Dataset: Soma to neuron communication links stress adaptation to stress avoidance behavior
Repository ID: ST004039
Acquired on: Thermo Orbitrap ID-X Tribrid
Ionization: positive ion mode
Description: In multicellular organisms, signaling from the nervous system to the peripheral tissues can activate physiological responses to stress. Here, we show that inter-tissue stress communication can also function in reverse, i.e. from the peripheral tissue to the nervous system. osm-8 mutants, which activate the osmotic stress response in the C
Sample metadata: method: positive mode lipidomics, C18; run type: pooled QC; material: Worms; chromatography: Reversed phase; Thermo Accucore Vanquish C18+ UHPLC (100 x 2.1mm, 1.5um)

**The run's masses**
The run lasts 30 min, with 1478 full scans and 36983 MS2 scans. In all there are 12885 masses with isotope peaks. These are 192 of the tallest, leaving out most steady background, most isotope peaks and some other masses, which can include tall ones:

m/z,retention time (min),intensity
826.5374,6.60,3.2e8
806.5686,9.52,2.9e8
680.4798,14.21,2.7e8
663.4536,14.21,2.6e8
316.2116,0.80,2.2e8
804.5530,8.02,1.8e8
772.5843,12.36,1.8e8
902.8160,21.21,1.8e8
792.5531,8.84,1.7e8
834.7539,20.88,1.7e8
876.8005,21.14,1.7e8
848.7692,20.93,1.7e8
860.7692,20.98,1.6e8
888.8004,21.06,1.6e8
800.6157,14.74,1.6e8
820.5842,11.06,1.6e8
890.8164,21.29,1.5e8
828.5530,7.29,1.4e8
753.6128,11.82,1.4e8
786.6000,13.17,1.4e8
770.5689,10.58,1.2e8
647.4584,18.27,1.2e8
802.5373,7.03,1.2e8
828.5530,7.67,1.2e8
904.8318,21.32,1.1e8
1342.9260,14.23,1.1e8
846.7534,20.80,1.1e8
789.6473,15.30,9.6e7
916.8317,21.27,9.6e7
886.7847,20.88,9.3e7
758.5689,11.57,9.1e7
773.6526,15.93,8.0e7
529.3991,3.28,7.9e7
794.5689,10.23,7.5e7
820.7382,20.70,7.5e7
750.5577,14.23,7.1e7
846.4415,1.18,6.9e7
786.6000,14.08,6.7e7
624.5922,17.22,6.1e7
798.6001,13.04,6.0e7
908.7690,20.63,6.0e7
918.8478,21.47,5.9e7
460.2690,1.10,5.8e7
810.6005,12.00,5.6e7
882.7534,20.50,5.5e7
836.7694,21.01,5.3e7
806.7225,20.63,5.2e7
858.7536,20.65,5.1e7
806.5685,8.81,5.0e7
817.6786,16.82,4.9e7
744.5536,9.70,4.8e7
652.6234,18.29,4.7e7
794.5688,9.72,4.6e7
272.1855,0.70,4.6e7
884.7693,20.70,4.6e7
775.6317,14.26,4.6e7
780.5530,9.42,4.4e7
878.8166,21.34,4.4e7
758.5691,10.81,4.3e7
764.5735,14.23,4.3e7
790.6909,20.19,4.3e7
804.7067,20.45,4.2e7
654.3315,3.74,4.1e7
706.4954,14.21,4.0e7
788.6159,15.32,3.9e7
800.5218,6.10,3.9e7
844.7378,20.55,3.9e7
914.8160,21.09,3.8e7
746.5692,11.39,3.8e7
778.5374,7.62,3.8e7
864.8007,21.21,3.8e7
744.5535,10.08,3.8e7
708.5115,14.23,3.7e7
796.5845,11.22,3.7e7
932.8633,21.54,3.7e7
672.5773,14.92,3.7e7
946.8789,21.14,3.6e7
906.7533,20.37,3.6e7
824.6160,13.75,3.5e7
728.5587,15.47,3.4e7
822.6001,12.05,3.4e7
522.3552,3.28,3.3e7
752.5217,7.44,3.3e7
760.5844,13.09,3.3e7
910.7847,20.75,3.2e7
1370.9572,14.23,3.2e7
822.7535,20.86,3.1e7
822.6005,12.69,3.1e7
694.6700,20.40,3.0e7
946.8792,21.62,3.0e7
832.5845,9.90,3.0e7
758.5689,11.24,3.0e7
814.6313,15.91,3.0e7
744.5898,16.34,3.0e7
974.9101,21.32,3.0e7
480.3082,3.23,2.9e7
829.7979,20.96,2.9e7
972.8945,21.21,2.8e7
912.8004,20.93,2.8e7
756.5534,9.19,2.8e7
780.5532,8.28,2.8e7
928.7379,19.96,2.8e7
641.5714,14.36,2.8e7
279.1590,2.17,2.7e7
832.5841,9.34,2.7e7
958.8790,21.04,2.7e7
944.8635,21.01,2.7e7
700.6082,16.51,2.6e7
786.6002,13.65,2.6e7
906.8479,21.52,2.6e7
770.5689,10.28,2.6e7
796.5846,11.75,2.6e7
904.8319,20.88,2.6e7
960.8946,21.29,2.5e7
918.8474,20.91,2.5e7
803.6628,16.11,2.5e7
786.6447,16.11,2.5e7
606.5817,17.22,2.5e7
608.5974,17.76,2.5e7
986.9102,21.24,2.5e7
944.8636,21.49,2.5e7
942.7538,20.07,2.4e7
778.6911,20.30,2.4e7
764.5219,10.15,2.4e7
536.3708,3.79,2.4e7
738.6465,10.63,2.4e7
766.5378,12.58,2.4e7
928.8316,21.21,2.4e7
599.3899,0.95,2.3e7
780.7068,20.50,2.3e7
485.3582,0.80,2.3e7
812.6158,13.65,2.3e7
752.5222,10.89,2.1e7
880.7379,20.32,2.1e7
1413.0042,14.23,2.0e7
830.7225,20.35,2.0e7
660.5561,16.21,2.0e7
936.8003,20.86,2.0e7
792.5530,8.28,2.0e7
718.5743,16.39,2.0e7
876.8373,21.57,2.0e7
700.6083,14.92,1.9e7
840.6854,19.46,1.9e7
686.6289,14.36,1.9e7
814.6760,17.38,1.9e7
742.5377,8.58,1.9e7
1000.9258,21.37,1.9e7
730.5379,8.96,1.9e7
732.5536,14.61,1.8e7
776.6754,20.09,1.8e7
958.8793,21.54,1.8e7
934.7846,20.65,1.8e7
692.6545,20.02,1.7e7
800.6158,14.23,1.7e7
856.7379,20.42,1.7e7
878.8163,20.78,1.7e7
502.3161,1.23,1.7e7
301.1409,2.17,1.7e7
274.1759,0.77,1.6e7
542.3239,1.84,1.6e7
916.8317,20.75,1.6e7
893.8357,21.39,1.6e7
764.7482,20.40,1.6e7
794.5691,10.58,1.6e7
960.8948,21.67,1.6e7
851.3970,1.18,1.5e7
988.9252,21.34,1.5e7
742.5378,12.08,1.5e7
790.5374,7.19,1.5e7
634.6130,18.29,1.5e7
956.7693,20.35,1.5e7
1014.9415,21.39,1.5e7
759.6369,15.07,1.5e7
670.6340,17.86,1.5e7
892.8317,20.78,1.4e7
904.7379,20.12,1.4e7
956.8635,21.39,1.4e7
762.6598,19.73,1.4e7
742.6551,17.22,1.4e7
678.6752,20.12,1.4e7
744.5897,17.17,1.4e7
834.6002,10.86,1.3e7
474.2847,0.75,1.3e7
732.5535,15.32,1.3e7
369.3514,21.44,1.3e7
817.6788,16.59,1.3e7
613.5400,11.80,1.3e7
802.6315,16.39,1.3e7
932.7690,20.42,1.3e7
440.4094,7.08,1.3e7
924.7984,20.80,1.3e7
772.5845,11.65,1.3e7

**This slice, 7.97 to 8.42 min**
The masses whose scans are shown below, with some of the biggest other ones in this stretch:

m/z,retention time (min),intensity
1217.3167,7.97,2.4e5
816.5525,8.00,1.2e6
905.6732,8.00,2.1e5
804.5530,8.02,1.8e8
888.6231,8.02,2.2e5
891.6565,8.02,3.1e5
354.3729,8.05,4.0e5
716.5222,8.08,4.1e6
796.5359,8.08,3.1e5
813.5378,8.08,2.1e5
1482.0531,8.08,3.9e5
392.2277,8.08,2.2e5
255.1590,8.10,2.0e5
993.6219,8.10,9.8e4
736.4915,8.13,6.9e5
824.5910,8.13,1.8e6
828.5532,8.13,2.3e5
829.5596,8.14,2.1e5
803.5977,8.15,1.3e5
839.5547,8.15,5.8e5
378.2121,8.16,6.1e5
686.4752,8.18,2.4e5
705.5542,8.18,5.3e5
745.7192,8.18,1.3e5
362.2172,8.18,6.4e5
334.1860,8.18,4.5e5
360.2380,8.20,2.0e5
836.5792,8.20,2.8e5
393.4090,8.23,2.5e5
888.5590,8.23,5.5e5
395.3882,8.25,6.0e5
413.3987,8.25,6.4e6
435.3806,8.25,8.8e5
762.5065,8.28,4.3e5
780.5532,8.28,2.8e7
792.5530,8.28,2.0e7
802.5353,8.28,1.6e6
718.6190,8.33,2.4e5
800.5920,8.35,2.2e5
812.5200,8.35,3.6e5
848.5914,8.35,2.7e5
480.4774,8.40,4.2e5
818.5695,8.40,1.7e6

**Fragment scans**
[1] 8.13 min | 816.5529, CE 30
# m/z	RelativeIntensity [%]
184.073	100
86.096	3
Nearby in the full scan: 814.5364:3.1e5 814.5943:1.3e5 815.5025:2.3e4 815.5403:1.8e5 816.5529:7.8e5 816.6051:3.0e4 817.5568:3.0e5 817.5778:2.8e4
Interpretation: The ion is C47H79NO8P+. Likely class: Glycerophospholipids.
Peak formulas, by exact mass: 184.073 C5H15NO4P+

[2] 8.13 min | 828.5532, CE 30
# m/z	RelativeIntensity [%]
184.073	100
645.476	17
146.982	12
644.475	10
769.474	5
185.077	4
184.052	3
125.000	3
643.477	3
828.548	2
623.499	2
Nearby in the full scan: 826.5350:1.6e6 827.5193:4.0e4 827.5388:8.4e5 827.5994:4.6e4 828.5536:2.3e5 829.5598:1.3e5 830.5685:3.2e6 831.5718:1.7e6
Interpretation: Best ion formula, uncertain: C46H80NNaO8P+.
Peak formulas, by exact mass: 146.982 C2H5NaO4P+; 644.475 C37H68NNaO4P+ (C9H12O4 lost); 769.474 C43H71NaO8P+ (C3H9N lost); 828.548 C46H80NNaO8P+ precursor

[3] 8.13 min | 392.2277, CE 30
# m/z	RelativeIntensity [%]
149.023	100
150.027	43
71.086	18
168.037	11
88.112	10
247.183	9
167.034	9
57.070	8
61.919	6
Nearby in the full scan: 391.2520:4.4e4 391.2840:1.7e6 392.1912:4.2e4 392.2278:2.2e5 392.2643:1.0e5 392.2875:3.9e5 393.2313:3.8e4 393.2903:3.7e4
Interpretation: Best ion formula, uncertain: C18H34NO8+. This ion alone may not settle the call. The spectrum may be mixed.
Peak formulas, by exact mass: 57.070 C4H9+; 71.086 C5H11+; 88.112 C5H14N+; 149.023 C8H5O3+; 167.034 C8H7O4+

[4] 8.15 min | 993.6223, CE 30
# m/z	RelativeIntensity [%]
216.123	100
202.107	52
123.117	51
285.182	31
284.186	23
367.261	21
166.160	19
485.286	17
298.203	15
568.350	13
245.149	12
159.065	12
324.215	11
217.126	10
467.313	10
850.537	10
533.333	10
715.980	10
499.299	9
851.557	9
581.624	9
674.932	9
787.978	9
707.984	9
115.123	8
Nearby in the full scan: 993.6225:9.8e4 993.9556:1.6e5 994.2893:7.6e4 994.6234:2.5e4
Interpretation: Fragments with one fitting formula: 159.065 C7H11O4+, 123.117 C9H15+, 115.123 C6H15N2+. The spectrum may be mixed.

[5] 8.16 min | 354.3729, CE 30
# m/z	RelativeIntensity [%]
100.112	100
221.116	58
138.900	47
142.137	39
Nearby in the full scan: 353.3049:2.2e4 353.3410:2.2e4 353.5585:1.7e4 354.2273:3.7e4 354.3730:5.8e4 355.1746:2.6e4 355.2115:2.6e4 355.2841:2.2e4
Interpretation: Best ion formula, uncertain: C23H48NO+. This scan alone may not settle the call. Much of the strong signal is not assigned to this ion.

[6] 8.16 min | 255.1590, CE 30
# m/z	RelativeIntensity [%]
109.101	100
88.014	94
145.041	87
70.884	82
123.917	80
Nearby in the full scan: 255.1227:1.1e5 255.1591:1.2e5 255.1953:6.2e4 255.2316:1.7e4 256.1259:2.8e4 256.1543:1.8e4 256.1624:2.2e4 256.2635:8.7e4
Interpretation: Best ion formula, uncertain: C14H23O4+. This scan alone may not settle the call. Much of the strong signal is not assigned to this ion. The spectrum may be mixed.

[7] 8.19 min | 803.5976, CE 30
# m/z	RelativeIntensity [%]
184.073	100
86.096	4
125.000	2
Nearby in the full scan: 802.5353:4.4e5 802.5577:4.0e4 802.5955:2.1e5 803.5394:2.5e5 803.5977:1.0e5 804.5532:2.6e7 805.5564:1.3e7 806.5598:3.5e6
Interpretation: Likely the lipid PC 36:2;O (C44H84NO9P, [M+H]+). The selected precursor is its M+1 isotope peak. The spectrum may be mixed.

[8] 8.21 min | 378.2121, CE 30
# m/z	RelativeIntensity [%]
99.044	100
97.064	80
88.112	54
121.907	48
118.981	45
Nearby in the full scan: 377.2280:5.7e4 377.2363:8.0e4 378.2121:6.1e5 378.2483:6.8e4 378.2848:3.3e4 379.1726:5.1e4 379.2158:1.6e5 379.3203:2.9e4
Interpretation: Best ion formula, uncertain: C17H32NO8+. This scan alone may not settle the call.
Ranked candidates for C17H28O8 [M+NH4]+: 0.13 C(OCC(COCC1CO1)(COCC1CO1)COCC1CO1)C1CO1; 0.87 not listed
Peak formulas, by exact mass: 88.112 C5H14N+; 97.064 C6H9O+; 99.044 C5H7O2+

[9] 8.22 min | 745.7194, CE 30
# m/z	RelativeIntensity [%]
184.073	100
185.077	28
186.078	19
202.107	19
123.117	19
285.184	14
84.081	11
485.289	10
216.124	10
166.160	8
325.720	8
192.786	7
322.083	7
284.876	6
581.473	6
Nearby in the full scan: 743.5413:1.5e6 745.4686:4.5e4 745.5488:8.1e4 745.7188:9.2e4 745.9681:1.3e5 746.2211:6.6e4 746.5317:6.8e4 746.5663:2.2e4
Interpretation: Fragments with one fitting formula: 123.117 C9H15+, 84.081 C5H10N+. The spectrum may be mixed.

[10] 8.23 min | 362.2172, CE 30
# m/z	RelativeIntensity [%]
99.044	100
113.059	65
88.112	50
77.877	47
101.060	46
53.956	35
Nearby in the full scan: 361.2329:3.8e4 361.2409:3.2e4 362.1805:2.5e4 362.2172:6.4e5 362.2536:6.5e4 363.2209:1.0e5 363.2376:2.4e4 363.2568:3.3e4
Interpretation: Best ion formula, uncertain: C17H32NO7+. This scan alone may not settle the call.
Peak formulas, by exact mass: 99.044 C5H7O2+; 101.060 C5H9O2+; 113.059 C6H9O2+

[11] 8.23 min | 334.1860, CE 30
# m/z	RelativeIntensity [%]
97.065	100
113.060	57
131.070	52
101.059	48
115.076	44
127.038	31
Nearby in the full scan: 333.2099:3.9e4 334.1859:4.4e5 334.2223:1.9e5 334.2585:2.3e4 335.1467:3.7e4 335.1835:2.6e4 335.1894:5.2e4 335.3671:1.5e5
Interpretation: C15H28NO7+; most likely C15H24O7 as [M+NH4]+. No structure assigned.
Peak formulas, by exact mass: 97.065 C6H9O+; 101.059 C5H9O2+; 113.060 C6H9O2+; 115.076 C6H11O2+; 127.038 C6H7O3+; 131.070 C6H11O3+

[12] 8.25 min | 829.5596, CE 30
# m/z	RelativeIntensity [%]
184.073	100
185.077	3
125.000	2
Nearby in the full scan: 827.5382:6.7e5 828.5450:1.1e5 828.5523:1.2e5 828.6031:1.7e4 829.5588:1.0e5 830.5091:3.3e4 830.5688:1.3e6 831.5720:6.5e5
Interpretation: Likely the lipid PC 40:9 (C48H78NO8P, [M+H]+). The selected precursor is its M+1 isotope peak.

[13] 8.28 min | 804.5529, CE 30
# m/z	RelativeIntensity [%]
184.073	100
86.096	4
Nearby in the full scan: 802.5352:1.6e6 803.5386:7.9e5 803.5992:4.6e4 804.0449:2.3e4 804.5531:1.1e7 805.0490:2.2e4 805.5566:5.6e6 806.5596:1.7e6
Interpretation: [M+H]+ of PC 38:7, C46H78NO8P.
Peak formulas, by exact mass: 184.073 C5H15NO4P+

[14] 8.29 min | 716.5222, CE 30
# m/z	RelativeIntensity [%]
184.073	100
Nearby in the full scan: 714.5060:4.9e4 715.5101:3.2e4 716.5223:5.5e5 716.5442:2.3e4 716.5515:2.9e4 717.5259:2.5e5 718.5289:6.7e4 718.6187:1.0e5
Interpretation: The ion is C39H75NO8P+. Likely class: Glycerophospholipids.
Peak formulas, by exact mass: 184.073 C5H15NO4P+

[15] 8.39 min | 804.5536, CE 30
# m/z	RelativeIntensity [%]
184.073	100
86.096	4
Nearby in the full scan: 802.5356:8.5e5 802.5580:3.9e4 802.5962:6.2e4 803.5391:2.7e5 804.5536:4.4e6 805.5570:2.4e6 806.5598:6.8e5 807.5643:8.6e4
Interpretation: [M+H]+ of PC 38:7, C46H78NO8P.
Peak formulas, by exact mass: 184.073 C5H15NO4P+

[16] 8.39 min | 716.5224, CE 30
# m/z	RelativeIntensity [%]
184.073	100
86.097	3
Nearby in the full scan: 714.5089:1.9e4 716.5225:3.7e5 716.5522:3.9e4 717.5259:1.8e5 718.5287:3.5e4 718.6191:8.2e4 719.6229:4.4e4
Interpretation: The ion is C39H75NO8P+. Likely class: Glycerophospholipids.
Peak formulas, by exact mass: 184.073 C5H15NO4P+

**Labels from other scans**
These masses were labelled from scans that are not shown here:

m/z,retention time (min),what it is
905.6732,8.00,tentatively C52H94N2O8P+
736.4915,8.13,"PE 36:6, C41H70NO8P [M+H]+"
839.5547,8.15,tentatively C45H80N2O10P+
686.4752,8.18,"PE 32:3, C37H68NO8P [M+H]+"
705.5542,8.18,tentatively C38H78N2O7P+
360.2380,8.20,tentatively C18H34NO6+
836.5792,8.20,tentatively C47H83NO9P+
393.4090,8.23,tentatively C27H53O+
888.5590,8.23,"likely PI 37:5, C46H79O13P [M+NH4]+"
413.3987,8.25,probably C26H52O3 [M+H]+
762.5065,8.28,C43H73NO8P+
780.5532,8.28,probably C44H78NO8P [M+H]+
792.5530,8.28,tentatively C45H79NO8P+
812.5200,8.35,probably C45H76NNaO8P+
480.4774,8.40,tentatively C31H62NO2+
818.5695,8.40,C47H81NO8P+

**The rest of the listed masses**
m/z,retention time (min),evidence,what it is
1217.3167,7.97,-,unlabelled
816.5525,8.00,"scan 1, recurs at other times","C47H79NO8P+ (perhaps background, or a peak's tail)"
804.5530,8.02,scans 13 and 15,"PC 38:7, C46H78NO8P [M+H]+"
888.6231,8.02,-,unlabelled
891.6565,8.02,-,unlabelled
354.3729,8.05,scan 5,tentatively C23H48NO+ (the spectrum may be mixed)
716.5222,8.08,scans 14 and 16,C39H75NO8P+
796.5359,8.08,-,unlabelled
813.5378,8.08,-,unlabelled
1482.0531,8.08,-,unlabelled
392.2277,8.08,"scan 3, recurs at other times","tentatively C18H34NO8+ (the spectrum may be mixed) (perhaps background, or a peak's tail)"
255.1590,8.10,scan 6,tentatively C14H23O4+ (the spectrum may be mixed)
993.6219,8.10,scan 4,unlabelled
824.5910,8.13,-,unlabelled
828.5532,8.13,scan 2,tentatively C46H80NNaO8P+
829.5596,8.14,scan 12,perhaps an isotope peak of C48H79NO8P+
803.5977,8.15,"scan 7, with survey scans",probably an isotope peak of 802.5961
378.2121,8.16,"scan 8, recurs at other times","tentatively C17H32NO8+ (perhaps background, or a peak's tail)"
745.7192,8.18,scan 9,unlabelled
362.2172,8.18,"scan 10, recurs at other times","tentatively C17H32NO7+ (perhaps background, or a peak's tail)"
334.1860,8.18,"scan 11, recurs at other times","probably C15H24O7 [M+NH4]+ (perhaps background, or a peak's tail)"
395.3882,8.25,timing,probably [M+H-H2O]+ of the molecule that gives 413.3987 (C26H52O3)
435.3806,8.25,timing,probably [M+Na]+ of the molecule that gives 413.3987 (C26H52O3)
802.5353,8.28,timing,probably [M+Na]+ of the molecule that gives 780.5532 (C44H78NO8P)
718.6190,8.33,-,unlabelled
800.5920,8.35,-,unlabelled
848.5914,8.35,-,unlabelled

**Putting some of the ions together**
- At 8.25 min, 3 masses probably come from one molecule, C26H52O3: 413.3987 [M+H]+, 435.3806 [M+Na]+ and 395.3882 [M+H-H2O]+.
- At 8.28 min, 2 masses probably come from one molecule, C44H78NO8P: 780.5532 [M+H]+ and 802.5353 [M+Na]+.